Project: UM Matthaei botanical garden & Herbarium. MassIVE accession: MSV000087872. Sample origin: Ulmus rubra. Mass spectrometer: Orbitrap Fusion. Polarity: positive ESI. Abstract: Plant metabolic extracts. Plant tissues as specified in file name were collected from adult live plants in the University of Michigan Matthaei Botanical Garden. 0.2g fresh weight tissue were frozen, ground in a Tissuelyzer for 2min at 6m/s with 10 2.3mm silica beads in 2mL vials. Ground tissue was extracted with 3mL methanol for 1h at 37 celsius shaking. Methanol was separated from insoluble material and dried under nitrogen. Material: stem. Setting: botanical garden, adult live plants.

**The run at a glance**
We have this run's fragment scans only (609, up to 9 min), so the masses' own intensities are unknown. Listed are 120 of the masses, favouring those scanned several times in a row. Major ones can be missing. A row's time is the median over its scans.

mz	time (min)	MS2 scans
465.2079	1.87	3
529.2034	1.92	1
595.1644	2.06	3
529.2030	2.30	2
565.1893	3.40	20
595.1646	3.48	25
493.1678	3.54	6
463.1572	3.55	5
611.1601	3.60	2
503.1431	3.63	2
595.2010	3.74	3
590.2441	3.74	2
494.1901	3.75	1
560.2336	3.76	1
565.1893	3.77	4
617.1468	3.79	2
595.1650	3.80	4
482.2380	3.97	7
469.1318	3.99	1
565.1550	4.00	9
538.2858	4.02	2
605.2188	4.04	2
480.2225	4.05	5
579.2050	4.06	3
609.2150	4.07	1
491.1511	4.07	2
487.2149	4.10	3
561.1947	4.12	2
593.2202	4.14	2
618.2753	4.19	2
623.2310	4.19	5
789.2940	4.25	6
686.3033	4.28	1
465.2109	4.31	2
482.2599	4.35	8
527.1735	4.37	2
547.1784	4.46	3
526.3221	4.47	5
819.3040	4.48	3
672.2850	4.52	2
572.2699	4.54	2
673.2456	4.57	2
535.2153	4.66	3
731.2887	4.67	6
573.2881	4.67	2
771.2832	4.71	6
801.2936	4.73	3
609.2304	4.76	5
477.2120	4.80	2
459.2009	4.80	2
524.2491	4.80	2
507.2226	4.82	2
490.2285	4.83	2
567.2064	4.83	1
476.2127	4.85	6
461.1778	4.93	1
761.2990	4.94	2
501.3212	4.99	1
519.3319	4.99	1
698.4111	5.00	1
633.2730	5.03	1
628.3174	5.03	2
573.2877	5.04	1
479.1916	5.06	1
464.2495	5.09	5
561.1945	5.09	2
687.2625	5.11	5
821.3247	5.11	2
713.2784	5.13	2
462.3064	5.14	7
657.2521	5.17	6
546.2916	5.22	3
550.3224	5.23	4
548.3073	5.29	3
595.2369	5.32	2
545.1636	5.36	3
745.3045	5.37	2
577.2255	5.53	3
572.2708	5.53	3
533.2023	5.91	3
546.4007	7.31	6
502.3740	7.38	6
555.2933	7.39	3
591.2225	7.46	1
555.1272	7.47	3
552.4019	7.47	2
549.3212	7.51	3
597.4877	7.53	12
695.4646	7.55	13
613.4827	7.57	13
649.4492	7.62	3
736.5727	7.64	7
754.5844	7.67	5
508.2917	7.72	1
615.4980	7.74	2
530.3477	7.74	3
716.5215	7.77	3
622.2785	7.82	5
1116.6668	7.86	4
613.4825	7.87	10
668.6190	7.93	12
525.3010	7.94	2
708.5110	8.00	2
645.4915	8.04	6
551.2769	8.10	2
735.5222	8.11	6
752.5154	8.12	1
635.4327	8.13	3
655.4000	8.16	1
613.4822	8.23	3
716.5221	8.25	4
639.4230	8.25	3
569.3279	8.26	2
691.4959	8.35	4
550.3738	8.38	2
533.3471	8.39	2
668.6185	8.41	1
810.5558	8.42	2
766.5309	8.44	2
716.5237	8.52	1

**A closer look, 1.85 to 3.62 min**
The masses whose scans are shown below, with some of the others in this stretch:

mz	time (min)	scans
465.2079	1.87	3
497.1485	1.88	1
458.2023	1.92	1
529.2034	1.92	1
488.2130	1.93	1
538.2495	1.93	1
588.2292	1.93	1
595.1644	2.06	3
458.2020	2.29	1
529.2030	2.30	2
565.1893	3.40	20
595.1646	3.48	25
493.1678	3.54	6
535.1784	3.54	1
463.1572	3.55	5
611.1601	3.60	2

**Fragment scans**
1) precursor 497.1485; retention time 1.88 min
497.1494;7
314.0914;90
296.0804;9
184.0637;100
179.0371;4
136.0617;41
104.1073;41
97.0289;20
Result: Tentative composition C17H30NaO15+. This scan alone may not settle the call. Much of the strong signal is not assigned to this ion.

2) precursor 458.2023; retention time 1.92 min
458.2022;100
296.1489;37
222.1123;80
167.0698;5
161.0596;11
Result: Tentative composition C21H32NO10+.
Peak formulas, by exact mass:
- 161.0596: C10H9O2+
- 167.0698: C9H11O3+
- 222.1123: C12H16NO3+
- 296.1489: C15H22NO5+
- 458.2022: precursor

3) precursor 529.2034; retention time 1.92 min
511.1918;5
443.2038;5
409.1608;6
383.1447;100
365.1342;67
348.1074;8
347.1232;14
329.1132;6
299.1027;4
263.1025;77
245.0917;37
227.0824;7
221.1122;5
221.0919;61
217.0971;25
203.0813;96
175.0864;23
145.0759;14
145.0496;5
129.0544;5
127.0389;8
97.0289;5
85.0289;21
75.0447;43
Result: Tentative composition C23H33N2O12+.
Peak formulas, by exact mass:
- 75.0447: C3H7O2+
- 85.0289: C4H5O2+
- 97.0289: C5H5O2+
- 127.0389: C6H7O3+
- 129.0544: C6H9O3+
- 145.0496: C6H9O4+
- 145.0759: C9H9N2+
- 175.0864: C10H11N2O+
- 203.0813: C11H11N2O2+
- 217.0971: C12H13N2O2+
- 221.0919: C11H13N2O3+
- 227.0824: C13H11N2O2+
- 245.0917: C13H13N2O3+
- 263.1025: C13H15N2O4+
- 347.1232: C17H19N2O6+
- 348.1074: C17H18NO7+
- 365.1342: C17H21N2O7+
- 383.1447: C17H23N2O8+
- 409.1608: C19H25N2O8+
- 443.2038: C20H31N2O9+ loss of C3H2O3
- 511.1918: C23H31N2O11+ loss of H2O

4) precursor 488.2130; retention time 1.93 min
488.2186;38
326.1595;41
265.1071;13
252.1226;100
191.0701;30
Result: Precursor ion composition C22H34NO11+; no structure assigned.
Peak formulas, by exact mass:
- 191.0701: C11H11O3+
- 252.1226: C13H18NO4+
- 265.1071: C14H17O5+
- 326.1595: C16H24NO6+
- 488.2186: precursor

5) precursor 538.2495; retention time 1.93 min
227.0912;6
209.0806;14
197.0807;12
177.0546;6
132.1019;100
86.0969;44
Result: Tentative composition C23H40NO13+.
Peak formulas, by exact mass:
- 86.0969: C5H12N+
- 132.1019: C6H14NO2+
- 177.0546: C10H9O3+
- 197.0807: C10H13O4+
- 209.0806: C11H13O4+
- 227.0912: C11H15O5+

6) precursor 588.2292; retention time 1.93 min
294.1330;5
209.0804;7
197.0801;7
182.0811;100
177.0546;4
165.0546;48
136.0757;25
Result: Tentative formulas, best first: C26H38NO14+, score 0.86. If right, neutral C26H34O14, [M+NH4]+. Assuming C26H38NO14+: fragments: 294.1330 C15H20NO5+, 209.0804 C11H13O4+, 197.0801 C10H13O4+, 182.0811 C9H12NO3+, 177.0546 C10H9O3+, 165.0546 C9H9O3+.

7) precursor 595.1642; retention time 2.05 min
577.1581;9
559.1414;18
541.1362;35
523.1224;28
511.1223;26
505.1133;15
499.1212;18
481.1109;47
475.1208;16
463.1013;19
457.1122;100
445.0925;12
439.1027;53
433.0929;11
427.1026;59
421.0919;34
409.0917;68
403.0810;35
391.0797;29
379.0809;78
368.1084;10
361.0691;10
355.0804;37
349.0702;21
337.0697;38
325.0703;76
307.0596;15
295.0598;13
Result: Vicenin 2, C27H30O15, [M+H]+, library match (level 2). SMILES OC1C(O)C(CO)OC(c2c(O)c(C3OC(CO)C(O)C(O)C3O)c3oc(-c4ccc(O)cc4)cc(=O)c3c2O)C1O. (Flavonoids).
Peak formulas, by exact mass:
- 295.0598: C17H11O5+
- 307.0596: C18H11O5+
- 325.0703: C18H13O6+
- 337.0697: C19H13O6+
- 355.0804: C19H15O7+
- 427.1026: C22H19O9+
- 433.0929: C24H17O8+
- 445.0925: C25H17O8+
- 457.1122: C23H21O10+
- 463.1013: C25H19O9+
- 481.1109: C25H21O10+
- 505.1133: C27H21O10+
- 511.1223: C26H23O11+
- 523.1224: C27H23O11+
- 541.1362: C27H25O12+ loss of 3 H2O

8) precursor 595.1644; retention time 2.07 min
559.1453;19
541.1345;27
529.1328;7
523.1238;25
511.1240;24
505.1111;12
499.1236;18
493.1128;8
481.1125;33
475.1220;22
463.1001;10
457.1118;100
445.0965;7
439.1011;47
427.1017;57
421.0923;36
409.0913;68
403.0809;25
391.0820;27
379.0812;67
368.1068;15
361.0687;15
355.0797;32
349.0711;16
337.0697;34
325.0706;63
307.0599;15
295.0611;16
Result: Level 2: Vicenin 2 | C27H30O15 | [M+H]+ | O=c1cc(-c2ccc(O)cc2)oc2c(C3OC(CO)C(O)C(O)C3O)c(O)c(C3OC(CO)C(O)C(O)C3O)c(O)c12 Could also be 5,7-dihydroxy-3-(4-hydroxyphenyl)-6,8-bis[3,4,5-trihydroxy-6-(hydroxymethyl)oxan-2-yl]chromen-4-one (O=c1c(-c2ccc(O)cc2)coc2c(C3OC(CO)C(O)C(O)C3O)c(O)c(C3OC(CO)C(O)C(O)C3O)c(O)c12). (Phenylpropanoids and polyketides > Flavonoids).
Peak formulas, by exact mass:
- 295.0611: C17H11O5+
- 307.0599: C18H11O5+
- 325.0706: C18H13O6+
- 337.0697: C19H13O6+
- 427.1017: C22H19O9+
- 445.0965: C18H21O13+
- 457.1118: C23H21O10+
- 481.1125: C25H21O10+
- 493.1128: C26H21O10+
- 499.1236: C25H23O11+
- 505.1111: C27H21O10+
- 511.1240: C26H23O11+
- 523.1238: C27H23O11+
- 541.1345: C27H25O12+ loss of 3 H2O
- 559.1453: C27H27O13+ loss of 2 H2O

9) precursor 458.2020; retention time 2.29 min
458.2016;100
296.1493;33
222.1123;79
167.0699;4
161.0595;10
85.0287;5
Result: Tentative composition C21H32NO10+.
Peak formulas, by exact mass:
- 85.0287: C4H5O2+
- 161.0595: C10H9O2+
- 167.0699: C9H11O3+
- 222.1123: C12H16NO3+
- 296.1493: C15H22NO5+
- 458.2016: precursor

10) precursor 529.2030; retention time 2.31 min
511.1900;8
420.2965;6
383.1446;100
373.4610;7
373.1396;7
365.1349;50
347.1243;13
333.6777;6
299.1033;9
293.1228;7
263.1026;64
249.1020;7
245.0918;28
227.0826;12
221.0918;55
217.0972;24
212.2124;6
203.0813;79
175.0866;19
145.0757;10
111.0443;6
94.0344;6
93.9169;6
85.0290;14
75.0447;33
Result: Tentative composition C23H33N2O12+.
Peak formulas, by exact mass:
- 75.0447: C3H7O2+
- 85.0290: C4H5O2+
- 111.0443: C6H7O2+
- 145.0757: C9H9N2+
- 175.0866: C10H11N2O+
- 203.0813: C11H11N2O2+
- 217.0972: C12H13N2O2+
- 221.0918: C11H13N2O3+
- 227.0826: C13H11N2O2+
- 245.0918: C13H13N2O3+
- 249.1020: C16H13N2O+
- 263.1026: C13H15N2O4+
- 293.1228: C12H21O8+
- 347.1243: C17H19N2O6+
- 365.1349: C17H21N2O7+
- 383.1446: C17H23N2O8+

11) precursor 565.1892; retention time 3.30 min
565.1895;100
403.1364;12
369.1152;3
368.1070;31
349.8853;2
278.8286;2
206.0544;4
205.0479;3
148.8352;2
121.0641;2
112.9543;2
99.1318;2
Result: C25H34NaO13+; most likely C25H34O13 as [M+Na]+. No structure assigned.
Peak formulas, by exact mass:
- 121.0641: C8H9O+
- 205.0479: C9H10NaO4+
- 206.0544: C9H11NaO4+•
- 368.1070: C15H21NaO9+•
- 369.1152: C15H22NaO9+
- 403.1364: C19H24NaO8+
- 565.1895: precursor
Ranked candidates for C25H34O13 [M+Na]+:
- COc1cc(C(O)C(CO)Oc2c(O)cc(CCCO)cc2OC2OC(CO)C(O)C(O)C2O)ccc1O 0.13
- something else 0.87

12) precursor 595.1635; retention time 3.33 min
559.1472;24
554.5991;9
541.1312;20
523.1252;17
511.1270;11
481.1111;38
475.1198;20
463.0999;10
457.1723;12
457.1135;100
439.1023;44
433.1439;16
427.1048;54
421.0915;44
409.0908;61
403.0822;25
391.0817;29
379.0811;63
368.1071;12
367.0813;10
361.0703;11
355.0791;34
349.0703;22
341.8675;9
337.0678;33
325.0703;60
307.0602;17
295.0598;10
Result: Level 2: Vicenin 2 | C27H30O15 | [M+H]+ | O=c1cc(-c2ccc(O)cc2)oc2c(C3OC(CO)C(O)C(O)C3O)c(O)c(C3OC(CO)C(O)C(O)C3O)c(O)c12 The isomer 5,7-dihydroxy-3-(4-hydroxyphenyl)-6,8-bis[3,4,5-trihydroxy-6-(hydroxymethyl)oxan-2-yl]chromen-4-one (O=c1c(-c2ccc(O)cc2)coc2c(C3OC(CO)C(O)C(O)C3O)c(O)c(C3OC(CO)C(O)C(O)C3O)c(O)c12) fits about as well. (Flavonoids).
Peak formulas, by exact mass:
- 295.0598: C17H11O5+
- 307.0602: C18H11O5+
- 325.0703: C18H13O6+
- 367.0813: C20H15O7+
- 427.1048: C22H19O9+
- 457.1135: C23H21O10+
- 481.1111: C25H21O10+
- 523.1252: C27H23O11+
- 559.1472: C27H27O13+ loss of 2 H2O

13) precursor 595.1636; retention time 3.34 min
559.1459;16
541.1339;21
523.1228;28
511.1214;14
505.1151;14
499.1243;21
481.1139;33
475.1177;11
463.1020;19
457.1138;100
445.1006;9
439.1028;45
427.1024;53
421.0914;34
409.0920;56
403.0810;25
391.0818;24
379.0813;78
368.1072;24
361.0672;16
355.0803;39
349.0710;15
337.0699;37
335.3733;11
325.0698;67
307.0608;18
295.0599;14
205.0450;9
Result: Putatively Vicenin 2 (C27H30O15, [M+H]+): c1cc(O)ccc1-c1cc(=O)c2c(O)c(C3OC(CO)C(O)C(O)C3O)c(O)c(C3OC(CO)C(O)C(O)C3O)c2o1 The isomer 5,7-dihydroxy-3-(4-hydroxyphenyl)-6,8-bis[3,4,5-trihydroxy-6-(hydroxymethyl)oxan-2-yl]chromen-4-one (O=c1c(-c2ccc(O)cc2)coc2c(C3OC(CO)C(O)C(O)C3O)c(O)c(C3OC(CO)C(O)C(O)C3O)c(O)c12) fits about as well. Compound class: Phenylpropanoids and polyketides / Flavonoids.
Peak formulas, by exact mass:
- 295.0599: C17H11O5+
- 307.0608: C18H11O5+
- 325.0698: C18H13O6+
- 337.0699: C19H13O6+
- 355.0803: C19H15O7+
- 427.1024: C22H19O9+
- 457.1138: C23H21O10+
- 463.1020: C25H19O9+
- 481.1139: C25H21O10+
- 499.1243: C25H23O11+
- 505.1151: C27H21O10+
- 511.1214: C26H23O11+
- 523.1228: C27H23O11+
- 541.1339: C27H25O12+ loss of 3 H2O
- 559.1459: C27H27O13+ loss of 2 H2O

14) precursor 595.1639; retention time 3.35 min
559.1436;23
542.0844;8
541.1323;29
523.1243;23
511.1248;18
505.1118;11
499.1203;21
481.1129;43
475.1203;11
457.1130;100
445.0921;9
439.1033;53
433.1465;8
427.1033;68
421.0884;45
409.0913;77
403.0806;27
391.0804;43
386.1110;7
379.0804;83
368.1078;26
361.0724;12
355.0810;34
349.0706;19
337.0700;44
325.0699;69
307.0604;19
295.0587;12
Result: Neutral formula C27H30O15 ([M+H]+); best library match Vicenin 2, SMILES O=c1cc(-c2ccc(O)cc2)oc2c(C3OC(CO)C(O)C(O)C3O)c(O)c(C3OC(CO)C(O)C(O)C3O)c(O)c12. Could also be 5,7-dihydroxy-3-(4-hydroxyphenyl)-6,8-bis[3,4,5-trihydroxy-6-(hydroxymethyl)oxan-2-yl]chromen-4-one (O=c1c(-c2ccc(O)cc2)coc2c(C3OC(CO)C(O)C(O)C3O)c(O)c(C3OC(CO)C(O)C(O)C3O)c(O)c12). Compound class: Phenylpropanoids and polyketides / Flavonoids.
Peak formulas, by exact mass:
- 307.0604: C18H11O5+
- 325.0699: C18H13O6+
- 337.0700: C19H13O6+
- 355.0810: C19H15O7+
- 427.1033: C22H19O9+
- 445.0921: C25H17O8+
- 457.1130: C23H21O10+
- 481.1129: C25H21O10+
- 505.1118: C27H21O10+
- 511.1248: C26H23O11+
- 523.1243: C27H23O11+
- 541.1323: C27H25O12+ loss of 3 H2O
- 559.1436: C27H27O13+ loss of 2 H2O

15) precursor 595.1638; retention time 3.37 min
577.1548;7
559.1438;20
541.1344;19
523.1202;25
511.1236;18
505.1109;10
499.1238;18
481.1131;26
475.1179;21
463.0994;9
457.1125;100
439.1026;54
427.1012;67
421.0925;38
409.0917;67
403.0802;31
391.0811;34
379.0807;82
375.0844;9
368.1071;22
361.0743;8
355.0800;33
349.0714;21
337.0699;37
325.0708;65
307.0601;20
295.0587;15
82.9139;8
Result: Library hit: Vicenin 2; C27H30O15; [M+H]+; O=c1cc(-c2ccc(O)cc2)oc2c(C3OC(CO)C(O)C(O)C3O)c(O)c(C3OC(CO)C(O)C(O)C3O)c(O)c12. The isomer 5,7-dihydroxy-3-(4-hydroxyphenyl)-6,8-bis[3,4,5-trihydroxy-6-(hydroxymethyl)oxan-2-yl]chromen-4-one (O=c1c(-c2ccc(O)cc2)coc2c(C3OC(CO)C(O)C(O)C3O)c(O)c(C3OC(CO)C(O)C(O)C3O)c(O)c12) fits about as well. (Phenylpropanoids and polyketides > Flavonoids).
Peak formulas, by exact mass:
- 307.0601: C18H11O5+
- 325.0708: C18H13O6+
- 337.0699: C19H13O6+
- 355.0800: C19H15O7+
- 427.1012: C22H19O9+
- 457.1125: C23H21O10+
- 481.1131: C25H21O10+
- 499.1238: C25H23O11+
- 505.1109: C27H21O10+
- 511.1236: C26H23O11+
- 541.1344: C27H25O12+ loss of 3 H2O
- 559.1438: C27H27O13+ loss of 2 H2O

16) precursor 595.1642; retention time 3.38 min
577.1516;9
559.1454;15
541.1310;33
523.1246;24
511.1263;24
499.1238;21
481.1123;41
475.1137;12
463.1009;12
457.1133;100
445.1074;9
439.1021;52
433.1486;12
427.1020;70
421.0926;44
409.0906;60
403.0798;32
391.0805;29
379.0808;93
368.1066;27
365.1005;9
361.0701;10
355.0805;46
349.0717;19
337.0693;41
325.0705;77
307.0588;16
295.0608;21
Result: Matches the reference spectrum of Vicenin 2. Formula C27H30O15, ion [M+H]+, structure Oc1c(C2OC(CO)C(O)C(O)C2O)c(O)c2c(=O)cc(-c3ccc(O)cc3)oc2c1C1OC(CO)C(O)C(O)C1O. Compound class: Phenylpropanoids and polyketides > Flavonoids.
Peak formulas, by exact mass:
- 295.0608: C17H11O5+
- 307.0588: C18H11O5+
- 325.0705: C18H13O6+
- 337.0693: C19H13O6+
- 355.0805: C19H15O7+
- 365.1005: C21H17O6+
- 427.1020: C22H19O9+
- 457.1133: C23H21O10+
- 463.1009: C25H19O9+
- 481.1123: C25H21O10+
- 499.1238: C25H23O11+
- 511.1263: C26H23O11+
- 523.1246: C27H23O11+
- 559.1454: C27H27O13+ loss of 2 H2O

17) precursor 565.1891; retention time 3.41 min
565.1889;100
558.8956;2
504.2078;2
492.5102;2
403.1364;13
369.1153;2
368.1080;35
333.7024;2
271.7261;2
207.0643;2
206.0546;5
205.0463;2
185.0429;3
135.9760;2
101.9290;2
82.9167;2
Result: C25H34NaO13+; most likely C25H34O13 as [M+Na]+. No structure assigned.
Peak formulas, by exact mass:
- 185.0429: C6H10NaO5+
- 205.0463: C9H10NaO4+
- 206.0546: C9H11NaO4+•
- 207.0643: C11H11O4+
- 368.1080: C15H21NaO9+•
- 369.1153: C15H22NaO9+
- 403.1364: C19H24NaO8+
- 565.1889: precursor
Ranked candidates for C25H34O13 [M+Na]+:
- COc1cc(C(O)C(CO)Oc2c(O)cc(CCCO)cc2OC2OC(CO)C(O)C(O)C2O)ccc1O 0.13
- something else 0.87

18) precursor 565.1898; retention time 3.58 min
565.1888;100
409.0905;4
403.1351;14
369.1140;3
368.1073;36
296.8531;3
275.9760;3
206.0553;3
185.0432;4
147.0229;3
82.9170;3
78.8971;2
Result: C25H34NaO13+; most likely C25H34O13 as [M+Na]+. No structure assigned.
Peak formulas, by exact mass:
- 185.0432: C6H10NaO5+
- 368.1073: C15H21NaO9+•
- 369.1140: C15H22NaO9+
- 403.1351: C19H24NaO8+
- 409.0905: C22H17O8+
- 565.1888: precursor
Ranked candidates for C25H34O13 [M+Na]+:
- COc1cc(C(O)C(CO)Oc2c(O)cc(CCCO)cc2OC2OC(CO)C(O)C(O)C2O)ccc1O 0.13
- something else 0.87

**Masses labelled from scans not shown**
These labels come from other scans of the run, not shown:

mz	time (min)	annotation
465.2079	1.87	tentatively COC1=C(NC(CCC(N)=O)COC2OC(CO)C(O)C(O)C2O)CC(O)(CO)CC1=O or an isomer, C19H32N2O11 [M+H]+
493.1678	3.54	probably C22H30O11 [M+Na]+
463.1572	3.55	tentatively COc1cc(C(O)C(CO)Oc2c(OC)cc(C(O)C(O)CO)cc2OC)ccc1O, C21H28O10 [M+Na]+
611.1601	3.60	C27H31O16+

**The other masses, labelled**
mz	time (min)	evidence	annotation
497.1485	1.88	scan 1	tentatively C17H30NaO15+ (the spectrum may be mixed)
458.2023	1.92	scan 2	tentatively C21H32NO10+
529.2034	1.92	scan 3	tentatively C23H33N2O12+
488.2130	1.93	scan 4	C22H34NO11+
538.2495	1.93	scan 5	tentatively C23H40NO13+
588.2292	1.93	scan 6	no label
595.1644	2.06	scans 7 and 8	putatively Vicenin 2, C27H30O15 [M+H]+
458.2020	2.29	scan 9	tentatively C21H32NO10+
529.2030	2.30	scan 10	tentatively C23H33N2O12+
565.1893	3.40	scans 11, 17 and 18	probably C25H34O13 [M+Na]+
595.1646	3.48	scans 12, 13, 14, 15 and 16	putatively Vicenin 2 or an isomer, C27H30O15 [M+H]+
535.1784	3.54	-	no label